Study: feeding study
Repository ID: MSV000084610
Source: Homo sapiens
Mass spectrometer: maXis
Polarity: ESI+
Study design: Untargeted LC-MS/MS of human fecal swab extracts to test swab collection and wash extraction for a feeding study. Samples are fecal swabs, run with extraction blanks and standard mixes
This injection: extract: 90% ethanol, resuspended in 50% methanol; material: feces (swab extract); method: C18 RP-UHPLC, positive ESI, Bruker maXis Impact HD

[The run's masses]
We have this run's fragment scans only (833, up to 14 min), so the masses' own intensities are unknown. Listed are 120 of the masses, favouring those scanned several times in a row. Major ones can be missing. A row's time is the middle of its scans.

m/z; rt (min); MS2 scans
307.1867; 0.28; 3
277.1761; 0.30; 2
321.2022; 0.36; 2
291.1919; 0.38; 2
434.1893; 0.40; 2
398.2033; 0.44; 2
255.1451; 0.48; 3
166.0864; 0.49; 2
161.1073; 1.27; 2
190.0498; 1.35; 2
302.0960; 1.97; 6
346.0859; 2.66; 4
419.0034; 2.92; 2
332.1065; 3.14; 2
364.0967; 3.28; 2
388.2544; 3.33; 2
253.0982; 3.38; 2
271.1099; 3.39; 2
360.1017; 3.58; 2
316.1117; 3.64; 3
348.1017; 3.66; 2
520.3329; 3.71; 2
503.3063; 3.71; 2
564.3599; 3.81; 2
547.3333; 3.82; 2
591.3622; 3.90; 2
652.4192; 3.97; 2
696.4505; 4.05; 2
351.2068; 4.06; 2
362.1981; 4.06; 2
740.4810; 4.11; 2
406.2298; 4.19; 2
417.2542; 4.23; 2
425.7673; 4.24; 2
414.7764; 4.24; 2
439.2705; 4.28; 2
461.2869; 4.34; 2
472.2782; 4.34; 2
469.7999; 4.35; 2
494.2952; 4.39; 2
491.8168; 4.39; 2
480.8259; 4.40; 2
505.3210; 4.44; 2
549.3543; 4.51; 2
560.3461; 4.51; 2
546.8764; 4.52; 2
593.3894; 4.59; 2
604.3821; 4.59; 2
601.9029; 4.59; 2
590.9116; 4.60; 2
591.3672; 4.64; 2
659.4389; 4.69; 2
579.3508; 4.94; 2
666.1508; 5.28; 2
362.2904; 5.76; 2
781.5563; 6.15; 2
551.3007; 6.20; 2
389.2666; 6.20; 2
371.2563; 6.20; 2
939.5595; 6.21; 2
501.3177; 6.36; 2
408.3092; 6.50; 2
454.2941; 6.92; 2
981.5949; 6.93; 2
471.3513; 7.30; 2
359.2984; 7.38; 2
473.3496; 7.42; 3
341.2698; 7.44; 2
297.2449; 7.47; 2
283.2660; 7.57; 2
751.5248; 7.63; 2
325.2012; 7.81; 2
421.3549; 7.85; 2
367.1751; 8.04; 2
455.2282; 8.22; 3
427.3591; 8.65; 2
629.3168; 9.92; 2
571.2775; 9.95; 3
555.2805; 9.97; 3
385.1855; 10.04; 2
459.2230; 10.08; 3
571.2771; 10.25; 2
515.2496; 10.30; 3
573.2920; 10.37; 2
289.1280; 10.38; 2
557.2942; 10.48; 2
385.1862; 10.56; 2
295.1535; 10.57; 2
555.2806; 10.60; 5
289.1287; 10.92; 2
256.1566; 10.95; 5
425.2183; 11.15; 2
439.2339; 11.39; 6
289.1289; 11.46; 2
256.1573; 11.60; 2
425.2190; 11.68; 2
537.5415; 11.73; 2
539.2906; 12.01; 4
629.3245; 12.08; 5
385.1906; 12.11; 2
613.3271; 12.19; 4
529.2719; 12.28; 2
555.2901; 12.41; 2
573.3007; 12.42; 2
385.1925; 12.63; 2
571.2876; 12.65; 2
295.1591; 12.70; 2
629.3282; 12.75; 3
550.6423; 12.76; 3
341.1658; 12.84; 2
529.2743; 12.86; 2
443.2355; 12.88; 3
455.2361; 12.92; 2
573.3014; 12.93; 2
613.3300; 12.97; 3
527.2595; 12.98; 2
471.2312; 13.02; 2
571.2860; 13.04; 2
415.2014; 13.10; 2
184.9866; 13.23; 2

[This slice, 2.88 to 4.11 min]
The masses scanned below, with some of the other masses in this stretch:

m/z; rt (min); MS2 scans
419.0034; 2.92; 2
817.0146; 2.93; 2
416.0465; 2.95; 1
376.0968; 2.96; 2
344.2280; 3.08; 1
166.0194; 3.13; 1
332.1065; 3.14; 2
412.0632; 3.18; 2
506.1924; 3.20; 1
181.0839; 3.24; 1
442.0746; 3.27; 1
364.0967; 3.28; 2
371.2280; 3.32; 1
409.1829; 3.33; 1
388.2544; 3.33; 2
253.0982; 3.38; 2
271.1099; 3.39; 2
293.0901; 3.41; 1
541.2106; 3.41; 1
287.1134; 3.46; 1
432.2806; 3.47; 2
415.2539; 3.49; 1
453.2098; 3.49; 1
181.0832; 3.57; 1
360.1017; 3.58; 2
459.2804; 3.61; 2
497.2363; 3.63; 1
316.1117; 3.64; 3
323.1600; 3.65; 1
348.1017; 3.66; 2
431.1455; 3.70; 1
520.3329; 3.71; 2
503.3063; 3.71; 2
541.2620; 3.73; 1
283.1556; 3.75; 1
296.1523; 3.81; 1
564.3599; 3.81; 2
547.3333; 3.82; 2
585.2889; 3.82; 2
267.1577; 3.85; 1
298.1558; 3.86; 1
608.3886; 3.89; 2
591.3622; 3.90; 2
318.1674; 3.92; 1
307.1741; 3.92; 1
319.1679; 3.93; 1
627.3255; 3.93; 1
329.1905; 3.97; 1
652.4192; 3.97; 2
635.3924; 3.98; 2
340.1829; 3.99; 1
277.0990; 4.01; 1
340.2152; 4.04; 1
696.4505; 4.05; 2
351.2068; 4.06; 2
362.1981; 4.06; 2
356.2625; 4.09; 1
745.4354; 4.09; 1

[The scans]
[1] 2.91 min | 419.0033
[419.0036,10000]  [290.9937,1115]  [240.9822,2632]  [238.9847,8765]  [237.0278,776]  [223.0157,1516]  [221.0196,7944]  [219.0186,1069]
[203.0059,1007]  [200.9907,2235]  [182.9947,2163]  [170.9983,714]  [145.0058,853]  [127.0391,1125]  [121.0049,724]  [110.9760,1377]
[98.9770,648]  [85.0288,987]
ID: Likely Sucralose, OCC1OC(OC2(CCl)OC(CCl)C(O)C2O)C(O)C(O)C1Cl or a close isomer (C12H19Cl3O8, [M+Na]+). Likely class: Organooxygen compounds.
Peak formulas, by exact mass:
m/z 85.0288 C4H5O2+
m/z 98.9770 C2H5Cl2+
m/z 110.9760 C3H5Cl2+
m/z 127.0391 C6H7O3+
m/z 223.0157 C11H8ClO3+
m/z 238.9847 C6H10Cl2NaO4+ (C6H9ClO4 lost)
m/z 240.9822 C11H7Cl2O2+
m/z 290.9937 C9H14Cl3O4+ (C3H5NaO4 lost)
m/z 419.0036 C12H19Cl3NaO8+ (precursor)
Ranked candidates for C12H19Cl3O8 [M+Na]+:
0.28 Sucralose, OCC1OC(OC2(CCl)OC(CCl)C(O)C2O)C(O)C(O)C1Cl
0.18 OCC1OC(CCl)(OC2OC(CCl)C(Cl)C(O)C2O)C(O)C1O
0.17 OC1C(CCl)OC(OC2(CCl)OC(CCl)C(O)C2O)C(O)C1O
0.15 OCC1(OC2OC(CCl)C(Cl)C(O)C2O)OC(CCl)C(O)C1O
0.08 CC1(OC2OC(CO)C(Cl)C(O)C2O)OC(C(Cl)Cl)C(O)C1O
0.14 other

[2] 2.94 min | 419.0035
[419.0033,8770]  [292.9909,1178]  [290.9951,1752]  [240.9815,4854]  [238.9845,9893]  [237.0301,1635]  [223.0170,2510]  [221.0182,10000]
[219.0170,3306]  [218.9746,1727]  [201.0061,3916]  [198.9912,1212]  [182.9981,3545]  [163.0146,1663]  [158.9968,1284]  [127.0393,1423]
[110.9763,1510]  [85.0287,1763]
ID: Likely Sucralose, OCC1OC(OC2(CCl)OC(CCl)C(O)C2O)C(O)C(O)C1Cl or a close isomer (C12H19Cl3O8, [M+Na]+). Likely class: Organooxygen compounds.
Peak formulas, by exact mass:
m/z 85.0287 C4H5O2+
m/z 110.9763 C3H5Cl2+
m/z 127.0393 C6H7O3+
m/z 221.0182 C6H11ClNaO5+ (C6H8Cl2O3 lost)
m/z 223.0170 C11H8ClO3+
m/z 238.9845 C6H10Cl2NaO4+ (C6H9ClO4 lost)
m/z 290.9951 C9H14Cl3O4+ (C3H5NaO4 lost)
m/z 419.0033 C12H19Cl3NaO8+ (precursor)
Ranked candidates for C12H19Cl3O8 [M+Na]+:
0.31 Sucralose, OCC1OC(OC2(CCl)OC(CCl)C(O)C2O)C(O)C(O)C1Cl
0.18 OC1C(CCl)OC(OC2(CCl)OC(CCl)C(O)C2O)C(O)C1O
0.12 OCC1OC(CCl)(OC2OC(CCl)C(Cl)C(O)C2O)C(O)C1O
0.11 OCC1(OC2OC(CCl)C(Cl)C(O)C2O)OC(CCl)C(O)C1O
0.08 CC1(OC2OC(CO)C(Cl)C(O)C2O)OC(C(Cl)Cl)C(O)C1O
0.20 other

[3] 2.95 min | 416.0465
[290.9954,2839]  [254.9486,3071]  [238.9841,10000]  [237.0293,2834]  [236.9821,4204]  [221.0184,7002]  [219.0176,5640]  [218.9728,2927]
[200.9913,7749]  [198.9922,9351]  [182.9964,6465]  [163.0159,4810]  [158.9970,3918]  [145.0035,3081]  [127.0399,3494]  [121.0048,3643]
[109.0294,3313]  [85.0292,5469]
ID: By mass alone: 109.0294 C6H5O2+, 85.0292 C4H5O2+.

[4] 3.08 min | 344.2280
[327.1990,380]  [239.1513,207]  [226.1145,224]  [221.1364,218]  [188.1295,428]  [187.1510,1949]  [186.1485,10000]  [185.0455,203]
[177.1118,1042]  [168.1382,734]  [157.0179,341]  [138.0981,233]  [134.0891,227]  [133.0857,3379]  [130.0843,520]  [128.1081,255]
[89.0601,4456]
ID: Tentative composition C14H34NO8+. Likely class: Organooxygen compounds.
Peak formulas, by exact mass:
m/z 89.0601 C4H9O2+
m/z 133.0857 C6H13O3+
m/z 168.1382 C10H18NO+
m/z 177.1118 C8H17O4+
m/z 186.1485 C10H20NO2+
m/z 188.1295 C9H18NO3+

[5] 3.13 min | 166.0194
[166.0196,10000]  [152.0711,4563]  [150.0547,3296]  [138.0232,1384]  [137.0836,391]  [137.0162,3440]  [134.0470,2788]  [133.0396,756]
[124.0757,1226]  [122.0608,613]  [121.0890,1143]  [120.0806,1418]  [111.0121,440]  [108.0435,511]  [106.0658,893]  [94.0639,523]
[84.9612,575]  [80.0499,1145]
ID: No annotation.

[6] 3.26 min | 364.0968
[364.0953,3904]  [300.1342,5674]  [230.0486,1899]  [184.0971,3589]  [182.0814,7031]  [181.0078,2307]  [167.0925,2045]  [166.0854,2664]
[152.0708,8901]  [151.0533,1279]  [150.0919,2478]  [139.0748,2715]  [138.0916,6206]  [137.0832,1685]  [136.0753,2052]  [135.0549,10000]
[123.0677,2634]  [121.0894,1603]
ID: Ion C16H18N3O5S+, likely [M+H]+ of C16H17N3O5S; structure open. Likely class: Benzimidazoles. A better scan would help confirm this.
Peak formulas, by exact mass:
m/z 135.0549 C7H7N2O+
m/z 136.0753 C8H10NO+
m/z 138.0916 C8H12NO+
m/z 139.0748 C8H11O2+
m/z 150.0919 C9H12NO+
m/z 152.0708 C8H10NO2+
m/z 166.0854 C9H12NO2+ (C7H6N2O3S lost)
m/z 181.0078 C7H5N2O2S+ (C9H13NO3 lost)
m/z 182.0814 C9H12NO3+ (C7H6N2O2S lost)
m/z 184.0971 C9H14NO3+ (C7H4N2O2S lost)
m/z 230.0486 C9H12NO4S+ (C7H6N2O lost)
m/z 300.1342 C16H18N3O3+ (O2S lost)
m/z 364.0953 C16H18N3O5S+ (precursor)
Ranked candidates for C16H17N3O5S [M+H]+:
0.06 COc1c(CO)cnc(CS(=O)(=O)c2nc3ccc(O)cc3[nH]2)c1C (in silico)
0.06 COc1c(C)cnc(CS(=O)(=O)c2nc3ccc(O)cc3[nH]2)c1CO (in silico)
0.88 other

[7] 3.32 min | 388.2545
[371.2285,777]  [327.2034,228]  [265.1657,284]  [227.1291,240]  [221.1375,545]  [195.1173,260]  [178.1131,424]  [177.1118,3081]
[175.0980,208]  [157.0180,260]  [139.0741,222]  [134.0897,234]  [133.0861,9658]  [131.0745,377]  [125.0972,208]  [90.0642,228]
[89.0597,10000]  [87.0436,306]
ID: Likely Octaethylene glycol, OCCOCCOCCOCCOCCOCCOCCOCCO (C16H34O9, [M+NH4]+). Likely class: Organooxygen compounds.
Peak formulas, by exact mass:
m/z 89.0597 C4H9O2+ (piece *CCOCCO)
m/z 133.0861 C6H13O3+ (piece *CCOCCOCCO)
m/z 177.1118 C8H17O4+ (piece *CCOCCOCCOCCO)
m/z 371.2285 C16H35O9+ (NH3 lost)
Ranked candidates for C16H34O9 [M+NH4]+:
0.88 Octaethylene glycol, OCCOCCOCCOCCOCCOCCOCCOCCO
0.12 other

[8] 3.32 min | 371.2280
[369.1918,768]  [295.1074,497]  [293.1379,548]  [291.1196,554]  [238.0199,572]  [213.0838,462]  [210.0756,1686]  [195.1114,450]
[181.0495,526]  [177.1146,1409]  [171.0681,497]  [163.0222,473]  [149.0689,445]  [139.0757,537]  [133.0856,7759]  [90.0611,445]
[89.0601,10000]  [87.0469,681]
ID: Appears at about the same time as scan 7, and the two masses fit one molecule, C16H34O9, as [M+NH4]+ there and [M+H]+ here. [M+H]+ of C16H34O9; best candidate, uncertain: Octaethylene glycol, OCCOCCOCCOCCOCCOCCOCCOCCO. Another ion of the same compound would help confirm this.
Peak formulas, by exact mass:
m/z 89.0601 C4H9O2+
m/z 133.0856 C6H13O3+
m/z 139.0757 C8H11O2+
m/z 181.0495 C9H9O4+

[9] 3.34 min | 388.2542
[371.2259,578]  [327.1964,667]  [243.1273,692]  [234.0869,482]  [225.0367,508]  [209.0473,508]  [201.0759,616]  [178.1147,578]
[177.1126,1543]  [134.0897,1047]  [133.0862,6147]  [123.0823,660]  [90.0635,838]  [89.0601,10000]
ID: Likely Octaethylene glycol, OCCOCCOCCOCCOCCOCCOCCOCCO (C16H34O9, [M+NH4]+). Likely class: Organooxygen compounds.
Peak formulas, by exact mass:
m/z 89.0601 C4H9O2+ (piece *CCOCCO)
m/z 133.0862 C6H13O3+ (piece *CCOCCOCCO)
m/z 177.1126 C8H17O4+ (piece *CCOCCOCCOCCO)
m/z 201.0759 C9H13O5+
m/z 371.2259 C16H35O9+ (NH3 lost)
Ranked candidates for C16H34O9 [M+NH4]+:
0.86 Octaethylene glycol, OCCOCCOCCOCCOCCOCCOCCOCCO
0.14 other

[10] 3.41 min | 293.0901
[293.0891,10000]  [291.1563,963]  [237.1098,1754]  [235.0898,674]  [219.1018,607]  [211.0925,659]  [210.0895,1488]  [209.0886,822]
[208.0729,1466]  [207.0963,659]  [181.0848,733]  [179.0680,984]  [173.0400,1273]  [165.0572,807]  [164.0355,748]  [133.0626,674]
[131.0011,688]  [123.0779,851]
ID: Composition C15H14N2NaO3+; not identified further. Another ion of the same compound would help confirm this.

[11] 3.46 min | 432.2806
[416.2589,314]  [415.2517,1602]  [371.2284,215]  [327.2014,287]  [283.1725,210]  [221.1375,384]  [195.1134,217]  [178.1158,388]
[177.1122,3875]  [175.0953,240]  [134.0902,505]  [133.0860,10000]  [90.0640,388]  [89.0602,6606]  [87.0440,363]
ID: Likely Nonaethylene glycol, OCCOCCOCCOCCOCCOCCOCCOCCOCCO (C18H38O10, [M+NH4]+). Likely class: Organooxygen compounds.
Peak formulas, by exact mass:
m/z 89.0602 C4H9O2+ (piece *CCOCCO)
m/z 133.0860 C6H13O3+ (piece *CCOCCOCCO)
m/z 177.1122 C8H17O4+ (piece *CCOCCOCCOCCO)
m/z 415.2517 C18H39O10+ (NH3 lost)
Ranked candidates for C18H38O10 [M+NH4]+:
0.88 Nonaethylene glycol, OCCOCCOCCOCCOCCOCCOCCOCCOCCO
0.12 other

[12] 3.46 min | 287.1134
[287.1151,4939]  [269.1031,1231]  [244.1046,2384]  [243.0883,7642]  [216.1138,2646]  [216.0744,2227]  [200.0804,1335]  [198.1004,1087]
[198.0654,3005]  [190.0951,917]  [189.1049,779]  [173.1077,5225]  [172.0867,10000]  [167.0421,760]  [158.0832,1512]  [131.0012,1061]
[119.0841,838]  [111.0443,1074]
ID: Likely 10-(2-hydroxyethyl)-7,8-dimethylbenzo[g]pteridine-2,4-dione, Cc1cc2nc3c(=O)[nH]c(=O)nc-3n(CCO)c2cc1C (C14H14N4O3, [M+H]+). Likely class: Pteridines and derivatives.
Peak formulas, by exact mass:
m/z 111.0443 C6H7O2+ (C8H8N4O lost)
m/z 172.0867 C10H10N3+ (C4H5NO3 lost)
m/z 173.1077 C11H13N2+ (C3H2N2O3 lost)
m/z 198.0654 C11H8N3O+ (C3H7NO2 lost)
m/z 200.0804 C11H10N3O+ (C3H5NO2 lost)
m/z 216.1138 C12H14N3O+ (C2HNO2 lost)
m/z 243.0883 C12H11N4O2+ (C2H4O lost)
m/z 269.1031 C14H13N4O2+ (H2O lost)
m/z 287.1151 C14H15N4O3+ (precursor)
Ranked candidates for C14H14N4O3 [M+H]+:
0.75 10-(2-hydroxyethyl)-7,8-dimethylbenzo[g]pteridine-2,4-dione, Cc1cc2nc3c(=O)[nH]c(=O)nc-3n(CCO)c2cc1C
0.25 other

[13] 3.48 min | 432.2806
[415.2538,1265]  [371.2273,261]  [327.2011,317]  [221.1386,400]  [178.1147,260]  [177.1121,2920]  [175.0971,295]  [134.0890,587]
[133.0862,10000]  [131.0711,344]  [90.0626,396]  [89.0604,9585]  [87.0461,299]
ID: Likely Nonaethylene glycol, OCCOCCOCCOCCOCCOCCOCCOCCOCCO (C18H38O10, [M+NH4]+). Likely class: Organooxygen compounds.
Peak formulas, by exact mass:
m/z 89.0604 C4H9O2+ (piece *CCOCCO)
m/z 133.0862 C6H13O3+ (piece *CCOCCOCCO)
m/z 177.1121 C8H17O4+ (piece *CCOCCOCCOCCO)
m/z 415.2538 C18H39O10+ (NH3 lost)
Ranked candidates for C18H38O10 [M+NH4]+:
0.88 Nonaethylene glycol, OCCOCCOCCOCCOCCOCCOCCOCCOCCO
0.12 other

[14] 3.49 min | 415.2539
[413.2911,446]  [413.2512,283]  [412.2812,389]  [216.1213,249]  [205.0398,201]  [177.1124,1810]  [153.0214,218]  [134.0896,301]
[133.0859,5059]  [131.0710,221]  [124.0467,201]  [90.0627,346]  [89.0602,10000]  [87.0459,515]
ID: Comes out with scan 11, and the two masses fit one molecule, C18H38O10, as [M+NH4]+ there and [M+H]+ here. Likely Nonaethylene glycol, OCCOCCOCCOCCOCCOCCOCCOCCOCCO (C18H38O10, [M+H]+). Likely class: Organooxygen compounds.
Peak formulas, by exact mass:
m/z 89.0602 C4H9O2+ (piece *CCOCCO)
m/z 133.0859 C6H13O3+ (piece *CCOCCOCCO)
m/z 177.1124 C8H17O4+ (piece *CCOCCOCCOCCO)
Ranked candidates for C18H38O10 [M+H]+:
0.90 Nonaethylene glycol, OCCOCCOCCOCCOCCOCCOCCOCCOCCO
0.10 other

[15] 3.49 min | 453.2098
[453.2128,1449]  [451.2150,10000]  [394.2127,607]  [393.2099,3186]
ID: Appears at about the same time as scan 11, and together they fit one molecule, C18H38O10, as [M+NH4]+ there and [M+K]+ here. The ion is then C18H38KO10+.

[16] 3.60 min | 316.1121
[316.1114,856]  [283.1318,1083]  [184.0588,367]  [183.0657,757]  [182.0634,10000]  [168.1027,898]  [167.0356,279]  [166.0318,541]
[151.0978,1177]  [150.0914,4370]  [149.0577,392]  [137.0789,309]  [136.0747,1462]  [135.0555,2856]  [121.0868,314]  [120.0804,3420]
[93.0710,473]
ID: Likely 5-O-Desmethyl Omeprazole Sulfide, COc1c(C)cnc(CSc2nc3ccc(O)cc3[nH]2)c1C (C16H17N3O2S, [M+H]+). Likely class: Benzimidazoles.
Peak formulas, by exact mass:
m/z 93.0710 C7H9+
m/z 120.0804 C8H10N+ (C8H8N2O2S lost)
m/z 135.0555 C7H7N2O+ (piece *c1nc2ccc(O)cc2[nH]1)
m/z 136.0747 C8H10NO+ (piece *c1ncc(C)c(OC)c1C)
m/z 150.0914 C9H12NO+ (piece *Cc1ncc(C)c(OC)c1C)
m/z 166.0318 C8H8NOS+ (C8H10N2O lost)
m/z 168.1027 C9H14NO2+ (C7H4N2S lost)
m/z 182.0634 C9H12NOS+ (piece *SCc1ncc(C)c(OC)c1C)
m/z 316.1114 C16H18N3O2S+ (precursor)
Ranked candidates for C16H17N3O2S [M+H]+:
0.76 5-O-Desmethyl Omeprazole Sulfide, COc1c(C)cnc(CSc2nc3ccc(O)cc3[nH]2)c1C
0.24 other

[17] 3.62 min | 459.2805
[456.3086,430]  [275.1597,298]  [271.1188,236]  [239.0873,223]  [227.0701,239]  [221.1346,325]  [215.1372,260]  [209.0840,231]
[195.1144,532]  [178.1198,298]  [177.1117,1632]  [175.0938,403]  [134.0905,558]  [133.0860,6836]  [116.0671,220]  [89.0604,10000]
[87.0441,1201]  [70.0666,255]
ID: Likely decaethylene glycol, OCCOCCOCCOCCOCCOCCOCCOCCOCCOCCO (C20H42O11, [M+H]+). Likely class: Organooxygen compounds.
Peak formulas, by exact mass:
m/z 87.0441 C4H7O2+
m/z 89.0604 C4H9O2+ (piece *CCOCCO)
m/z 133.0860 C6H13O3+ (piece *CCOCCOCCO)
m/z 177.1117 C8H17O4+ (piece *CCOCCOCCOCCO)
Ranked candidates for C20H42O11 [M+H]+:
0.89 decaethylene glycol, OCCOCCOCCOCCOCCOCCOCCOCCOCCOCCO
0.11 other

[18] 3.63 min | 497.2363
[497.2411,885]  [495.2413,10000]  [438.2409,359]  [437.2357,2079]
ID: Appears at about the same time as scan 17, and together they fit one molecule, C20H42O11, as [M+H]+ there and [M+K]+ here. So this ion is probably C20H42KO11+.

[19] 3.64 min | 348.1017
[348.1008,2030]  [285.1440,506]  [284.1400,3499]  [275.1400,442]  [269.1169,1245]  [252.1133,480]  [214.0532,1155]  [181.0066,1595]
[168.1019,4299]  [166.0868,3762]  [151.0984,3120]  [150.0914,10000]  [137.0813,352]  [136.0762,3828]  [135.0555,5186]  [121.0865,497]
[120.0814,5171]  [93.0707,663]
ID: [M+H]+ of C16H17N3O4S; best candidate, uncertain: COc1c(C)cnc(CS(=O)(=O)c2nc3ccc(O)cc3[nH]2)c1C. Likely class: Benzimidazoles.
Peak formulas, by exact mass:
m/z 93.0707 C7H9+
m/z 120.0814 C8H10N+
m/z 135.0555 C7H7N2O+
m/z 136.0762 C8H10NO+
m/z 150.0914 C9H12NO+ (C7H6N2O3S lost)
m/z 166.0868 C9H12NO2+ (C7H6N2O2S lost)
m/z 168.1019 C9H14NO2+ (C7H4N2O2S lost)
m/z 181.0066 C7H5N2O2S+ (C9H13NO2 lost)
m/z 214.0532 C9H12NO3S+ (C7H6N2O lost)
m/z 252.1133 C15H14N3O+ (CH4O3S lost)
m/z 284.1400 C16H18N3O2+ (O2S lost)
m/z 348.1008 C16H18N3O4S+ (precursor)
Ranked candidates for C16H17N3O4S [M+H]+:
0.54 COc1c(C)cnc(CS(=O)(=O)c2nc3ccc(O)cc3[nH]2)c1C
0.46 other

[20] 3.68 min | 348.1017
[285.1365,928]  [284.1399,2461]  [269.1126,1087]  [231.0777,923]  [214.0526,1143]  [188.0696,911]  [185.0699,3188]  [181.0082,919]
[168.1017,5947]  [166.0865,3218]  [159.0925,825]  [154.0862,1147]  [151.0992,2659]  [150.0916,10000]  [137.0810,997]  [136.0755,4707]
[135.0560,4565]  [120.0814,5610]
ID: [M+H]+ of C16H17N3O4S; best candidate, uncertain: COc1c(C)cnc(CS(=O)(=O)c2nc3ccc(O)cc3[nH]2)c1C. Likely class: Benzimidazoles.
Peak formulas, by exact mass:
m/z 120.0814 C8H10N+
m/z 135.0560 C7H7N2O+
m/z 136.0755 C8H10NO+
m/z 150.0916 C9H12NO+ (C7H6N2O3S lost)
m/z 154.0862 C8H12NO2+ (C8H6N2O2S lost)
m/z 159.0925 C10H11N2+ (C6H7NO4S lost)
m/z 166.0865 C9H12NO2+ (C7H6N2O2S lost)
m/z 168.1017 C9H14NO2+ (C7H4N2O2S lost)
m/z 181.0082 C7H5N2O2S+ (C9H13NO2 lost)
m/z 185.0699 C11H9N2O+ (C5H9NO3S lost)
m/z 188.0696 C11H10NO2+ (C5H8N2O2S lost)
m/z 214.0526 C9H12NO3S+ (C7H6N2O lost)
m/z 231.0777 C12H11N2O3+ (C4H7NOS lost)
m/z 284.1399 C16H18N3O2+ (O2S lost)
Ranked candidates for C16H17N3O4S [M+H]+:
0.52 COc1c(C)cnc(CS(=O)(=O)c2nc3ccc(O)cc3[nH]2)c1C
0.48 other

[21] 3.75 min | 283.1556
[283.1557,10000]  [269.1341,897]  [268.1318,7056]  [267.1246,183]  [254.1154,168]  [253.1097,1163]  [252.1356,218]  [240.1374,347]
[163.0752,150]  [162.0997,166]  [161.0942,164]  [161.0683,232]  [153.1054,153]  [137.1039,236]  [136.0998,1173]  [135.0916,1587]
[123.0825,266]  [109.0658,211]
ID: Tentative composition C16H19N4O+.
Peak formulas, by exact mass:
m/z 135.0916 C8H11N2+ (C8H8N2O lost)
m/z 253.1097 C14H13N4O+ (C2H6 lost)
m/z 283.1557 C16H19N4O+ (precursor)

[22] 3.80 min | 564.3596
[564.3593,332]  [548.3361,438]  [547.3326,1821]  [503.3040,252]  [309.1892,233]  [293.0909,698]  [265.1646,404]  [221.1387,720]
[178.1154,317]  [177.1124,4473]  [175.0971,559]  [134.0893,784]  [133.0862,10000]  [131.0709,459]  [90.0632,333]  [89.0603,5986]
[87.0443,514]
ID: Putatively dodecaethylene glycol (C24H50O13, [M+NH4]+): OCCOCCOCCOCCOCCOCCOCCOCCOCCOCCOCCOCCO. Belongs to Organooxygen compounds.
Peak formulas, by exact mass:
m/z 87.0443 C4H7O2+
m/z 89.0603 C4H9O2+ (piece *CCOCCO)
m/z 131.0709 C6H11O3+
m/z 133.0862 C6H13O3+ (piece *CCOCCOCCO)
m/z 175.0971 C8H15O4+
m/z 177.1124 C8H17O4+ (piece *CCOCCOCCOCCO)
m/z 221.1387 C10H21O5+ (piece *CCOCCOCCOCCOCCO)
m/z 265.1646 C12H25O6+ (piece *CCOCCOCCOCCOCCOCCO)
m/z 309.1892 C14H29O7+ (piece *CCOCCOCCOCCOCCOCCOCCO)
m/z 503.3040 C22H47O12+ (piece *OCCOCCOCCOCCOCCOCCOCCOCCOCCOCCOCCO)
m/z 547.3326 C24H51O13+ (NH3 lost)
m/z 564.3593 C24H54NO13+ (precursor)

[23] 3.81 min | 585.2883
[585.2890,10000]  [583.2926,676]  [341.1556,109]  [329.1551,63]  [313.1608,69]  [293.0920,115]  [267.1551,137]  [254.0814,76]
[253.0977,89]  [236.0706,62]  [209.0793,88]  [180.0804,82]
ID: Elutes with scan 22, and together they fit one molecule, C24H50O13, as [M+NH4]+ there and [M+K]+ here. So this ion is probably C24H50KO13+.

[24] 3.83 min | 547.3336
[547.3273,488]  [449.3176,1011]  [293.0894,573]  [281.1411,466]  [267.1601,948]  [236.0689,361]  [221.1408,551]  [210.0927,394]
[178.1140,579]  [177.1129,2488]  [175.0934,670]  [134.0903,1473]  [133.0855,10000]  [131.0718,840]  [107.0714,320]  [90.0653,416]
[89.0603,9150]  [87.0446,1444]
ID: Appears at about the same time as scan 22, and the two masses fit one molecule, C24H50O13, as [M+NH4]+ there and [M+H]+ here. [M+H]+ of C24H50O13; best candidate, uncertain: dodecaethylene glycol, OCCOCCOCCOCCOCCOCCOCCOCCOCCOCCOCCOCCO. Likely class: Organooxygen compounds.
Peak formulas, by exact mass:
m/z 87.0446 C4H7O2+
m/z 89.0603 C4H9O2+
m/z 133.0855 C6H13O3+
m/z 177.1129 C8H17O4+
m/z 267.1601 C15H23O4+
m/z 293.0894 C11H17O9+
m/z 547.3273 C24H51O13+ (precursor)
Ranked candidates for C24H50O13 [M+H]+:
0.67 dodecaethylene glycol, OCCOCCOCCOCCOCCOCCOCCOCCOCCOCCOCCOCCO
0.33 other

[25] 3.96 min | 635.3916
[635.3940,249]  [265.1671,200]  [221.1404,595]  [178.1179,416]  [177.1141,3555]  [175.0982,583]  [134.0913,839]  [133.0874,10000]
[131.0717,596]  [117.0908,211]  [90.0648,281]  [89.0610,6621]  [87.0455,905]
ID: Likely HO-PEG14-OH, OCCOCCOCCOCCOCCOCCOCCOCCOCCOCCOCCOCCOCCOCCO (C28H58O15, [M+H]+). Likely class: Organooxygen compounds.
Peak formulas, by exact mass:
m/z 89.0610 C4H9O2+ (piece *CCOCCO)
m/z 131.0717 C6H11O3+
m/z 133.0874 C6H13O3+ (piece *CCOCCOCCO)
m/z 221.1404 C10H21O5+ (piece *CCOCCOCCOCCOCCO)
Ranked candidates for C28H58O15 [M+H]+:
0.81 HO-PEG14-OH, OCCOCCOCCOCCOCCOCCOCCOCCOCCOCCOCCOCCOCCOCCO
0.19 other

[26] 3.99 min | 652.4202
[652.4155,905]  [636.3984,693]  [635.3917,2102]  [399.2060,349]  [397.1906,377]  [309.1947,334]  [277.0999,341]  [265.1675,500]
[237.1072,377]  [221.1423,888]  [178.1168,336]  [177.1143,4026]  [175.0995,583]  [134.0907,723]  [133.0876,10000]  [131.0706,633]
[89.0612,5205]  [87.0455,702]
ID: Elutes with scan 25, and together they fit one molecule, C28H58O15, as [M+H]+ there and [M+NH4]+ here. Going by this scan only: Losses from the precursor: NH3 to 635.3917. By mass alone: 87.0455 C4H7O2+.

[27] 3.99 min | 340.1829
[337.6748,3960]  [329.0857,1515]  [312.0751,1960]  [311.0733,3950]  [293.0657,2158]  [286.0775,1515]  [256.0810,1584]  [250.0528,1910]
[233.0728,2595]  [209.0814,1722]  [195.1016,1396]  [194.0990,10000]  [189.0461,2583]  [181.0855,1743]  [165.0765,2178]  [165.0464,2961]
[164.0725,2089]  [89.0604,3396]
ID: By mass alone: 89.0604 C4H9O2+.

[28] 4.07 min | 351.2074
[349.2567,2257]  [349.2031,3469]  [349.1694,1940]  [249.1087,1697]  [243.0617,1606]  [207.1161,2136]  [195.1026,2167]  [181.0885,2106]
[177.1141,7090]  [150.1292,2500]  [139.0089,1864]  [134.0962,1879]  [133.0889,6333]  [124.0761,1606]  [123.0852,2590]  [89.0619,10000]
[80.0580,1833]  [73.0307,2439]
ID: By mass alone: 134.0962 C9H12N+.

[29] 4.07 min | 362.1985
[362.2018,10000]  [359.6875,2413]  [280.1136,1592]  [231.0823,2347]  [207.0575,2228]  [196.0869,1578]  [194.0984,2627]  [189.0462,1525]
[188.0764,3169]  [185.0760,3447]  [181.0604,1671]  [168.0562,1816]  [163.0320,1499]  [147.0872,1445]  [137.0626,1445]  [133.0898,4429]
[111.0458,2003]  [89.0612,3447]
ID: No confident match or formula.

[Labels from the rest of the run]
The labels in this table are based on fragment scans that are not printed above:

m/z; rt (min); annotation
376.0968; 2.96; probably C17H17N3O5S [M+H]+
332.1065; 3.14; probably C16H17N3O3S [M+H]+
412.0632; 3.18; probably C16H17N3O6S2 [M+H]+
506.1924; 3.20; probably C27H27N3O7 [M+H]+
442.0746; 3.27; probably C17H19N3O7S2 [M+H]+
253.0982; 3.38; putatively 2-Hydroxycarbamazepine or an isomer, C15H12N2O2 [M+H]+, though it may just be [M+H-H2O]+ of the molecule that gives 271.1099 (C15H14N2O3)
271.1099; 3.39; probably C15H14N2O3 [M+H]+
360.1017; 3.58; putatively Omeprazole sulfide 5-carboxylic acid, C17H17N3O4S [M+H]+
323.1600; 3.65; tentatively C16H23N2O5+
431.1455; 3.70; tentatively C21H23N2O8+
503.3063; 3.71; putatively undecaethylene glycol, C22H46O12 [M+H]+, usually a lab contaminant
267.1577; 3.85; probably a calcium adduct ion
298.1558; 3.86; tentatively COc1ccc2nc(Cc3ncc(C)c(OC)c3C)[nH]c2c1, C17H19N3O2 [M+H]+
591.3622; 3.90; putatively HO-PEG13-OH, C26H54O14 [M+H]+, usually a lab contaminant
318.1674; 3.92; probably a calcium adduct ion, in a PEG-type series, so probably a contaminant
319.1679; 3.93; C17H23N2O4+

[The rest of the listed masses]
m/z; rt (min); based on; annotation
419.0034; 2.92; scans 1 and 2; likely Sucralose or an isomer, C12H19Cl3O8 [M+Na]+
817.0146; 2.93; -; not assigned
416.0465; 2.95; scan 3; not assigned
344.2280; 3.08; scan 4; tentatively C14H34NO8+
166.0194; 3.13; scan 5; not assigned
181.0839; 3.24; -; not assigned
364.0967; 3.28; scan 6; probably C16H17N3O5S [M+H]+
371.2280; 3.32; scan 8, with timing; probably [M+H]+ of the molecule that gives 388.2544 (likely Octaethylene glycol), usually a lab contaminant
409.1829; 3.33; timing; probably [M+K]+ of the molecule that gives 388.2544 (likely Octaethylene glycol), usually a lab contaminant
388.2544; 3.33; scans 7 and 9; likely Octaethylene glycol, C16H34O9 [M+NH4]+, usually a lab contaminant
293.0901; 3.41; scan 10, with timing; probably [M+Na]+ of the molecule that gives 271.1099 (C15H14N2O3)
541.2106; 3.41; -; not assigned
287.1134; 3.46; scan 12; likely 10-(2-hydroxyethyl)-7,8-dimethylbenzo[g]pteridine-2,4-dione, C14H14N4O3 [M+H]+
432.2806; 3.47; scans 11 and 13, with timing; probably [M+NH4]+ of the molecule that gives 415.2539 (likely Nonaethylene glycol), usually a lab contaminant
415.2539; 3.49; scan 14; likely Nonaethylene glycol, C18H38O10 [M+H]+, usually a lab contaminant
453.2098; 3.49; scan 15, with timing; probably [M+K]+ of the molecule that gives 415.2539 (likely Nonaethylene glycol), usually a lab contaminant
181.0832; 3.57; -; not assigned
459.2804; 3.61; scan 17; likely decaethylene glycol, C20H42O11 [M+H]+, usually a lab contaminant
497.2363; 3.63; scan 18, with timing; probably [M+K]+ of the molecule that gives 459.2804 (likely decaethylene glycol), usually a lab contaminant
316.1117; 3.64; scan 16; likely 5-O-Desmethyl Omeprazole Sulfide, C16H17N3O2S [M+H]+
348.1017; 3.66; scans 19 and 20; tentatively COc1c(C)cnc(CS(=O)(=O)c2nc3ccc(O)cc3[nH]2)c1C, C16H17N3O4S [M+H]+
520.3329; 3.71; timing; probably [M+NH4]+ of the molecule that gives 503.3063 (putatively undecaethylene glycol), usually a lab contaminant
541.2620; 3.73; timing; probably [M+K]+ of the molecule that gives 503.3063 (putatively undecaethylene glycol), usually a lab contaminant
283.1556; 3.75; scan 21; tentatively C16H19N4O+
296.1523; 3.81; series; likely a PEG-type polymer or detergent, in a series with steps of C2H4O
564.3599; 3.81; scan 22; putatively dodecaethylene glycol, C24H50O13 [M+NH4]+, usually a lab contaminant
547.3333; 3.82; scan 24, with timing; probably [M+H]+ of the molecule that gives 564.3599 (putatively dodecaethylene glycol), usually a lab contaminant
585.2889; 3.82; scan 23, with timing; probably [M+K]+ of the molecule that gives 564.3599 (putatively dodecaethylene glycol), usually a lab contaminant
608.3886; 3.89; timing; probably [M+NH4]+ of the molecule that gives 591.3622 (putatively HO-PEG13-OH), usually a lab contaminant
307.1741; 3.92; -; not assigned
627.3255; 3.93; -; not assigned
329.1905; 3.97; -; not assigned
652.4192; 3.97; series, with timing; probably [M+NH4]+ of the molecule that gives 635.3924 (likely HO-PEG14-OH), usually a lab contaminant
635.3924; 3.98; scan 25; likely HO-PEG14-OH, C28H58O15 [M+H]+, usually a lab contaminant
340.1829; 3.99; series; likely a PEG-type polymer or detergent, in a series with steps of C2H4O
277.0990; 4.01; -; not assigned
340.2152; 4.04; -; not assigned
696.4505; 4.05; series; likely a PEG-type polymer or detergent, in a series with steps of C2H4O
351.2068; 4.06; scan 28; not assigned
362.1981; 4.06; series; likely a PEG-type polymer or detergent, in a series with steps of C2H4O
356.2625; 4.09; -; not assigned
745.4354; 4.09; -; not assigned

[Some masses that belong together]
- At 3.33 min, 3 masses probably come from one molecule, likely Octaethylene glycol (C16H34O9), usually a lab contaminant: 388.2544 [M+NH4]+, 371.2280 [M+H]+ and 409.1829 [M+K]+.
- At 3.39 min, 2 masses probably come from one molecule, C15H14N2O3: 271.1099 [M+H]+ and 293.0901 [M+Na]+.
- At 3.49 min, 3 masses probably come from one molecule, likely Nonaethylene glycol (C18H38O10), usually a lab contaminant: 415.2539 [M+H]+, 432.2806 [M+NH4]+ and 453.2098 [M+K]+.
- At 3.61 min, 2 masses probably come from one molecule, likely decaethylene glycol (C20H42O11), usually a lab contaminant: 459.2804 [M+H]+ and 497.2363 [M+K]+.
- At 3.71 min, 3 masses probably come from one molecule, putatively undecaethylene glycol (C22H46O12), usually a lab contaminant: 503.3063 [M+H]+, 520.3329 [M+NH4]+ and 541.2620 [M+K]+.
- At 3.81 min, 3 masses probably come from one molecule, putatively dodecaethylene glycol (C24H50O13), usually a lab contaminant: 564.3599 [M+NH4]+, 547.3333 [M+H]+ and 585.2889 [M+K]+.
- At 3.90 min, 2 masses probably come from one molecule, putatively HO-PEG13-OH (C26H54O14), usually a lab contaminant: 591.3622 [M+H]+ and 608.3886 [M+NH4]+.
- At 3.98 min, 2 masses probably come from one molecule, likely HO-PEG14-OH (C28H58O15), usually a lab contaminant: 635.3924 [M+H]+ and 652.4192 [M+NH4]+.